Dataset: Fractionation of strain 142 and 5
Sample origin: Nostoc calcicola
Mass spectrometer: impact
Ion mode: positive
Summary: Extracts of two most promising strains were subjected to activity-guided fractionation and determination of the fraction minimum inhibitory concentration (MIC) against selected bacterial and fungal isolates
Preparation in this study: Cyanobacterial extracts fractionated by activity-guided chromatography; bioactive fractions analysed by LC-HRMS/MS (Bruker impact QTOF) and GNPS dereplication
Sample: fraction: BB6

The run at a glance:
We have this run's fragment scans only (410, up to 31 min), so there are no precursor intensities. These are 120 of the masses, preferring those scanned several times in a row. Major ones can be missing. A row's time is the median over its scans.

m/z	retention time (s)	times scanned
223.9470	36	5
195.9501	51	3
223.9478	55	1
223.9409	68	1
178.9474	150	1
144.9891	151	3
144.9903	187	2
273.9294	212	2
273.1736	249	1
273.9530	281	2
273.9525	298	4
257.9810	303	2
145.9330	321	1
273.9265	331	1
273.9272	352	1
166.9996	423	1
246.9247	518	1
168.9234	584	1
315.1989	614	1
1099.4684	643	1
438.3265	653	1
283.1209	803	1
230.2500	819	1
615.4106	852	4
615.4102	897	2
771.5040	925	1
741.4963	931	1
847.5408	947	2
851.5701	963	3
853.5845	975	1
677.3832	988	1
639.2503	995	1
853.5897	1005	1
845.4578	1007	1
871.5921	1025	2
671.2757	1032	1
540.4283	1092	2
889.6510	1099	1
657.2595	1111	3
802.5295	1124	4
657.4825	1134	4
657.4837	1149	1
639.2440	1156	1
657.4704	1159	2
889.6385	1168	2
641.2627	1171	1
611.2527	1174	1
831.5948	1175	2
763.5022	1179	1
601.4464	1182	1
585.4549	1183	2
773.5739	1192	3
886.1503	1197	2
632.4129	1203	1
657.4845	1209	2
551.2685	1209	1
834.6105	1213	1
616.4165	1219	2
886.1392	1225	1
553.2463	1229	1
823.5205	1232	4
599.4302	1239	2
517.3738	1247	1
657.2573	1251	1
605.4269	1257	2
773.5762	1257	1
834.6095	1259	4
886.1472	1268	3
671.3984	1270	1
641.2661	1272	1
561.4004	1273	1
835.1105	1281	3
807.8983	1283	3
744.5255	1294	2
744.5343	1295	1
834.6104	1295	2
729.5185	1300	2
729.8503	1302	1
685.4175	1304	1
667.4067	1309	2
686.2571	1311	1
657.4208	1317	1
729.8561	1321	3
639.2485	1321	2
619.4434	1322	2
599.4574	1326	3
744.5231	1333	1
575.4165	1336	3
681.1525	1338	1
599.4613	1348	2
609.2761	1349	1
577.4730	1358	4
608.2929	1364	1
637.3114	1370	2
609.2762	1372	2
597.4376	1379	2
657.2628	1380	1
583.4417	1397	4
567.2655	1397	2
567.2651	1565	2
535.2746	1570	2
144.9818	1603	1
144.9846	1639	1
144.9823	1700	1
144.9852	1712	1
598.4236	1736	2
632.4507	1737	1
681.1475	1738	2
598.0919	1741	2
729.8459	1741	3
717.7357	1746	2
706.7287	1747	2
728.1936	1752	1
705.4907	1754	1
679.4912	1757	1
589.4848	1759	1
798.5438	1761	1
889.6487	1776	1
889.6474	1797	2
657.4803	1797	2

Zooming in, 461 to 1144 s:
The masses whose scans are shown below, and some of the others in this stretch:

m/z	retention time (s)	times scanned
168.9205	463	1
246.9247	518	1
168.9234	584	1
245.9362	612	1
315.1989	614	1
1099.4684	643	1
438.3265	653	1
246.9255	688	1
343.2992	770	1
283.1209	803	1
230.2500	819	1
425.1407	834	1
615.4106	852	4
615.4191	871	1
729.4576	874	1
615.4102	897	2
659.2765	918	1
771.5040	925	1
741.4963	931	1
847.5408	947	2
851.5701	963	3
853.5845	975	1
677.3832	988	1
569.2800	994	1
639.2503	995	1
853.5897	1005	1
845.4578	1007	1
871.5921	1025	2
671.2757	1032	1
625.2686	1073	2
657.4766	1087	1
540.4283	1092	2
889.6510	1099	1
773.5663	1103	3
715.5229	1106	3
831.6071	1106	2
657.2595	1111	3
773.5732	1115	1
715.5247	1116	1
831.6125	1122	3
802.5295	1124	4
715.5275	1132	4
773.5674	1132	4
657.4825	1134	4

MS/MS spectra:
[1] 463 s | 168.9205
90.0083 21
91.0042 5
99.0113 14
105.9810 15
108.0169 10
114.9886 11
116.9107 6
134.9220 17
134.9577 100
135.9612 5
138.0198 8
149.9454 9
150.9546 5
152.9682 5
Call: Likely inorganic or metal-containing ion. Confidence 0.80.

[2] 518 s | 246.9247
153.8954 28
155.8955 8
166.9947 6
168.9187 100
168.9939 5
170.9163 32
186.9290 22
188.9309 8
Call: Likely inorganic or metal-containing ion. Confidence 0.80.

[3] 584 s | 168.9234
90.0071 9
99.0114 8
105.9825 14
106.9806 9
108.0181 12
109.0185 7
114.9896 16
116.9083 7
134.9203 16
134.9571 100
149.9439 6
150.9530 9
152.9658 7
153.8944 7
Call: Likely inorganic or metal-containing ion. Confidence 0.80.

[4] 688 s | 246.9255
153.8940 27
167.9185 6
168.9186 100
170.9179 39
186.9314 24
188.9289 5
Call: Likely inorganic or metal-containing ion. Confidence 0.80.

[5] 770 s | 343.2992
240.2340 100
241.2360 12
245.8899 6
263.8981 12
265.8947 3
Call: Composition C19H39N2O3+; not identified further. Confidence 0.95. Likely class: Carboxylic acids and derivatives.
Annotated peaks:
240.2340: C15H30NO+

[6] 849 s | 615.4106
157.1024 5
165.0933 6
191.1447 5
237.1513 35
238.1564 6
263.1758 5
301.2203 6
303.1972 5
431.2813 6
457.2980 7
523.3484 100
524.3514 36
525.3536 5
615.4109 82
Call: Candidate ion formulas, none certain: C40H55O5+ 0.16.

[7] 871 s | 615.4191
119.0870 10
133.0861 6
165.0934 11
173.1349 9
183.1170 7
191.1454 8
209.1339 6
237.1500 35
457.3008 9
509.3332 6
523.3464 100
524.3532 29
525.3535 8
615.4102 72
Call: Neutral losses: C3H9NO2 to 524.3532. By mass alone: 119.0870 C9H11+.

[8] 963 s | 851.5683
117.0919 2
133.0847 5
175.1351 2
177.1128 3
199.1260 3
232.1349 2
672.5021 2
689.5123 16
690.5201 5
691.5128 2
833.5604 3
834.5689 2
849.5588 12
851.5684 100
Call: Neutral losses: H2O to 833.5604, C6H10O5 to 689.5123.

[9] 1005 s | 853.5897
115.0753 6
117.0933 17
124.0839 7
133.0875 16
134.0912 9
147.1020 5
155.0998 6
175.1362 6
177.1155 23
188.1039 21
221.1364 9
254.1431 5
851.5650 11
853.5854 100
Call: By mass alone: 117.0933 C6H13O2+.

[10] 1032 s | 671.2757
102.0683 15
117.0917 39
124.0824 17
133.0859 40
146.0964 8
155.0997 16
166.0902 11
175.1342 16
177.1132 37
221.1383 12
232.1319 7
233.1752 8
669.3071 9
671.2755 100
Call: Unknown.

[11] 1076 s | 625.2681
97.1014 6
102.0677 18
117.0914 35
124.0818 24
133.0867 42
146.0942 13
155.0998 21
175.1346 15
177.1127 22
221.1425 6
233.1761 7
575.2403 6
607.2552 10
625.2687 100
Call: Formula C34H39F2N2O5P ([M+H]+), rings plus double bonds: 16. No structure assigned.
Annotated peaks:
625.2687: C34H40F2N2O5P+ precursor
607.2552: C34H38F2N2O4P+ loss of H2O
117.0914: C6H13O2+
97.1014: C7H13+

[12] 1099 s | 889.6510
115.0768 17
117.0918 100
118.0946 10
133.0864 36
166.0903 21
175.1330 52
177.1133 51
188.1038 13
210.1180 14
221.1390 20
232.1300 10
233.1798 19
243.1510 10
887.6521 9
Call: Likely formula C45H92O16 ([M+H]+, ion C45H93O16+). Confidence 0.90. Likely class: Organooxygen compounds.
Annotated peaks:
117.0918: C6H13O2+
115.0768: C6H11O2+
Candidates for C45H92O16 [M+H]+, with the chance of each:
CC(O)COC(C)COC(C)COC(C)COC(C)COC(C)COC(C)COC(C)COC(C)COC(C)COC(C)COC(C)COC(C)COC(C)COC(C)CO: 36%
other: 64%

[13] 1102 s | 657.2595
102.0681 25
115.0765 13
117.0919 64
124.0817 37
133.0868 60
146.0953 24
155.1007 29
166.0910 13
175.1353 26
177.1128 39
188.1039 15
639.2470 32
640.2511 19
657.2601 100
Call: Level 4: C34H31F3N8O3 | [M+H]+.
Annotated peaks:
657.2601: C34H32F3N8O3+ precursor
639.2470: C34H30F3N8O2+ loss of H2O
117.0919: C6H13O2+
115.0765: C6H11O2+
102.0681: C3H8N3O+

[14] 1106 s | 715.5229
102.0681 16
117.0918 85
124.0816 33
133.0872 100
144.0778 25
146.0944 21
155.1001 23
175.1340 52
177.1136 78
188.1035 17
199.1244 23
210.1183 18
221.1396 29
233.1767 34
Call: Tentative composition C36H75O13+. Confidence 0.58.
Annotated peaks:
117.0918: C6H13O2+

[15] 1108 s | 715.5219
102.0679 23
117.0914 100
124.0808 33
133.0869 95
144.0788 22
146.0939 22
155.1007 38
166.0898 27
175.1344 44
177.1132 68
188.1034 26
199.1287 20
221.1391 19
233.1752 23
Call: Tentative composition C36H75O13+. Confidence 0.58.
Annotated peaks:
117.0914: C6H13O2+

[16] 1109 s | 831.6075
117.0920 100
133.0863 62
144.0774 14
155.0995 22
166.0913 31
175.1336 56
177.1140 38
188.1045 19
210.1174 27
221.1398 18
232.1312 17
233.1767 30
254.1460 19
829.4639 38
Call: Likely formula C42H86O15 ([M+H]+, ion C42H87O15+). This scan alone may not settle the call. Confidence 0.73.
Annotated peaks:
117.0920: C6H13O2+
Candidates for C42H86O15 [M+H]+, with the chance of each:
CC(O)COC(C)COC(C)COC(C)COC(C)COC(C)COC(C)COC(C)COC(C)COC(C)COC(C)COC(C)COC(C)COC(C)CO: 13%
other: 87%

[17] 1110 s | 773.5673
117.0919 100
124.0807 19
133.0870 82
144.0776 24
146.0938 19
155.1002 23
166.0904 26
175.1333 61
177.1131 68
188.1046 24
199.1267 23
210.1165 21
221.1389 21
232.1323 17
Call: Likely formula C39H80O14 ([M+H]+, ion C39H81O14+). Confidence 0.79. Likely class: Organooxygen compounds.
Annotated peaks:
117.0919: C6H13O2+

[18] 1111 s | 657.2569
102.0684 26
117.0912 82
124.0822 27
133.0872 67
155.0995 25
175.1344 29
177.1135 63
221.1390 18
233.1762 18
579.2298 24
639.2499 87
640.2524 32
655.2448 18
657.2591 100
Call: Best formula C32H38FN4O8P as [M+H]+; not identified further.
Annotated peaks:
657.2591: C32H39FN4O8P+ precursor
639.2499: C32H37FN4O7P+ loss of H2O
117.0912: C6H13O2+

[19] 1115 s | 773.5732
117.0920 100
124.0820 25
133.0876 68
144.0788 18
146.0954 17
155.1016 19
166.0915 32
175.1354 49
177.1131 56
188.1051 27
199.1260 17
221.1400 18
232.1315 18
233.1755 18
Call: Likely formula C39H80O14 ([M+H]+, ion C39H81O14+). This scan alone may not settle the call. Confidence 0.72.
Annotated peaks:
117.0920: C6H13O2+

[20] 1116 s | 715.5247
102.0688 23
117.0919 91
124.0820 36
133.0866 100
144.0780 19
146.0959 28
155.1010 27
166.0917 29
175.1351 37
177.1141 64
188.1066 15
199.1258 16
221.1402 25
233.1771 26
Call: Tentative composition C36H75O13+. Confidence 0.58.
Annotated peaks:
117.0919: C6H13O2+

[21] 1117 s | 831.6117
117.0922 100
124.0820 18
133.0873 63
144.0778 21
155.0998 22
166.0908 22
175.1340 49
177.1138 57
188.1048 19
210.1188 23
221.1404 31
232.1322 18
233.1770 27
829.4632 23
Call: Likely formula C42H86O15 ([M+H]+, ion C42H87O15+). This scan alone may not settle the call. Confidence 0.73.
Annotated peaks:
117.0922: C6H13O2+
Candidates for C42H86O15 [M+H]+, with the chance of each:
CC(O)COC(C)COC(C)COC(C)COC(C)COC(C)COC(C)COC(C)COC(C)COC(C)COC(C)COC(C)COC(C)COC(C)CO: 13%
other: 87%

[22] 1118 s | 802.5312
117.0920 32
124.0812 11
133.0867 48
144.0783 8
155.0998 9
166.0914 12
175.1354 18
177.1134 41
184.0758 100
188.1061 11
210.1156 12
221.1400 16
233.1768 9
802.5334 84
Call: No annotation.

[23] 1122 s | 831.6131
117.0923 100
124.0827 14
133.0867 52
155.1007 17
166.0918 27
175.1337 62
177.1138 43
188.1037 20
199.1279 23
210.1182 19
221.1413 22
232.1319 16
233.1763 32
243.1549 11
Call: Likely formula C42H86O15 ([M+H]+, ion C42H87O15+). Confidence 0.79. Likely class: Organooxygen compounds.
Annotated peaks:
117.0923: C6H13O2+
Candidates for C42H86O15 [M+H]+, with the chance of each:
CC(O)COC(C)COC(C)COC(C)COC(C)COC(C)COC(C)COC(C)COC(C)COC(C)COC(C)COC(C)COC(C)COC(C)CO: 13%
other: 87%

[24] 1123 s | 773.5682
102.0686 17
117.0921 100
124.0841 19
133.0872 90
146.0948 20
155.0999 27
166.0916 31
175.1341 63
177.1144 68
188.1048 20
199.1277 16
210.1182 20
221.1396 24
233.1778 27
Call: Likely formula C39H80O14 ([M+H]+, ion C39H81O14+). Confidence 0.79. Likely class: Organooxygen compounds.
Annotated peaks:
117.0921: C6H13O2+

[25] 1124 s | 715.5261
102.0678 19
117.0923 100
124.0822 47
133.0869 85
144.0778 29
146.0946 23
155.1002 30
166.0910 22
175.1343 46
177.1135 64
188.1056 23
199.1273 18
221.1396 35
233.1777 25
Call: Tentative composition C36H75O13+. Confidence 0.58.
Annotated peaks:
117.0923: C6H13O2+

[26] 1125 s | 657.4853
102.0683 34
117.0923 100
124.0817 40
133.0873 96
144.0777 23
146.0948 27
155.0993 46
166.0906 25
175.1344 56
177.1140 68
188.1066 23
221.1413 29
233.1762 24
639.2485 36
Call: Unknown.

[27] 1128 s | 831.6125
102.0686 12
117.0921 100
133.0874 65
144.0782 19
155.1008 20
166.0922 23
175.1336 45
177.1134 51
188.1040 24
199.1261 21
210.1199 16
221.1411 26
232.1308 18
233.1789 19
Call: Likely formula C42H86O15 ([M+H]+, ion C42H87O15+). Confidence 0.78. Likely class: Organooxygen compounds.
Annotated peaks:
117.0921: C6H13O2+
Candidates for C42H86O15 [M+H]+, with the chance of each:
CC(O)COC(C)COC(C)COC(C)COC(C)COC(C)COC(C)COC(C)COC(C)COC(C)COC(C)COC(C)COC(C)COC(C)CO: 13%
other: 87%

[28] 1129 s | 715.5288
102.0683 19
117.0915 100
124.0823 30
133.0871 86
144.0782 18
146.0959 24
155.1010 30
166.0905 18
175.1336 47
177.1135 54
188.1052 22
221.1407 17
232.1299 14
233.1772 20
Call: Likely formula C36H74O13 ([M+H]+, ion C36H75O13+). Confidence 0.94.
Annotated peaks:
117.0915: C6H13O2+

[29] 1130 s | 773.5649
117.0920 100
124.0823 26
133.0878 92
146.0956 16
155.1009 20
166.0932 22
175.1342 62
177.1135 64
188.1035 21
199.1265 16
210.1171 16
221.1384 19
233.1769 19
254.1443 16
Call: Likely formula C39H80O14 ([M+H]+, ion C39H81O14+). Confidence 0.79. Likely class: Organooxygen compounds.
Annotated peaks:
117.0920: C6H13O2+

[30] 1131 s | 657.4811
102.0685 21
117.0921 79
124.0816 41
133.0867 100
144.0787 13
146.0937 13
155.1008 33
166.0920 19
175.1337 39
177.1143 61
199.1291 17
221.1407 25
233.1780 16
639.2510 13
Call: Tentative composition C33H69O12+. This spectrum alone may not be enough to confirm it. Confidence 0.52.
Annotated peaks:
117.0921: C6H13O2+
Candidates for C33H68O12 [M+H]+, with the chance of each:
PPG (11), CC(O)COC(C)COC(C)COC(C)COC(C)COC(C)COC(C)COC(C)COC(C)COC(C)COC(C)CO: 37%
other: 63%

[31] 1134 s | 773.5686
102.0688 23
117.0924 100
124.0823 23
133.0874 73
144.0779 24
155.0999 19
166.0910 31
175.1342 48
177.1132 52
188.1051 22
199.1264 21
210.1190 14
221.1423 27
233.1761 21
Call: Likely formula C39H80O14 ([M+H]+, ion C39H81O14+). Confidence 0.79. Likely class: Organooxygen compounds.
Annotated peaks:
117.0924: C6H13O2+

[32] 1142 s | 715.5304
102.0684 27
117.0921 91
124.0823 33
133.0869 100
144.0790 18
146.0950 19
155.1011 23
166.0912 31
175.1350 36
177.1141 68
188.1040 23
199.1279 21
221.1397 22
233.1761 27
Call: Likely formula C36H74O13 ([M+H]+, ion C36H75O13+). Confidence 0.94.
Annotated peaks:
117.0921: C6H13O2+

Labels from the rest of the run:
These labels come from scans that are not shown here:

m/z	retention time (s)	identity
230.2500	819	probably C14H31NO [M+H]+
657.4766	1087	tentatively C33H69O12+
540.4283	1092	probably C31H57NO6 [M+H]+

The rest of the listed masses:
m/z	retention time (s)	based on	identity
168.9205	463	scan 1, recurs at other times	probably an inorganic or metal-containing ion (perhaps background, or a peak's tail)
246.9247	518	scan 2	probably an inorganic or metal-containing ion
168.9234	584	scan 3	probably an inorganic or metal-containing ion
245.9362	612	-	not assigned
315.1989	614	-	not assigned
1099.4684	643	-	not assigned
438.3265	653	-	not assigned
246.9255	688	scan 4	probably an inorganic or metal-containing ion
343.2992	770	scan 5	C19H39N2O3+
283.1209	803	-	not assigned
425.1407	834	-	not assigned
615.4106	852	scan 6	not assigned
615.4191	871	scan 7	not assigned
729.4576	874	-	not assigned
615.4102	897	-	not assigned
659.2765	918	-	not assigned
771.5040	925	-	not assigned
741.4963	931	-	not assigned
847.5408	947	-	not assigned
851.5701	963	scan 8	not assigned
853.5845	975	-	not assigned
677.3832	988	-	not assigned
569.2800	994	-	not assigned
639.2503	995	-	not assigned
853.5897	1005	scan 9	not assigned
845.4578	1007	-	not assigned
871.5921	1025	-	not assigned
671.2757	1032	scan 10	not assigned
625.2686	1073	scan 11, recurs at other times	probably C34H39F2N2O5P [M+H]+ (perhaps background, or a peak's tail)
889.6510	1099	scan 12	probably C45H92O16 [M+H]+
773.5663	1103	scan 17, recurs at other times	probably C39H80O14 [M+H]+ (perhaps background, or a peak's tail)
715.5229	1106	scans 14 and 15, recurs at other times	tentatively C36H75O13+ (perhaps background, or a peak's tail)
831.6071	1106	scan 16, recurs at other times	probably C42H86O15 [M+H]+ (perhaps background, or a peak's tail)
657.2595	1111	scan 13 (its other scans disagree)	probably C34H31F3N8O3 [M+H]+
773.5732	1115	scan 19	probably C39H80O14 [M+H]+
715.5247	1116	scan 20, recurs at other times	tentatively C36H75O13+ (perhaps background, or a peak's tail)
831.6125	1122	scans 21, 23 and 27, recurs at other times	probably C42H86O15 [M+H]+ (perhaps background, or a peak's tail)
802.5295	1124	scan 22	not assigned
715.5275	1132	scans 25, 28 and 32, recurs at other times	probably C36H74O13 [M+H]+ (perhaps background, or a peak's tail)
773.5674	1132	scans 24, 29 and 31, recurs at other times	probably C39H80O14 [M+H]+ (perhaps background, or a peak's tail)
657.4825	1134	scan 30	tentatively C33H69O12+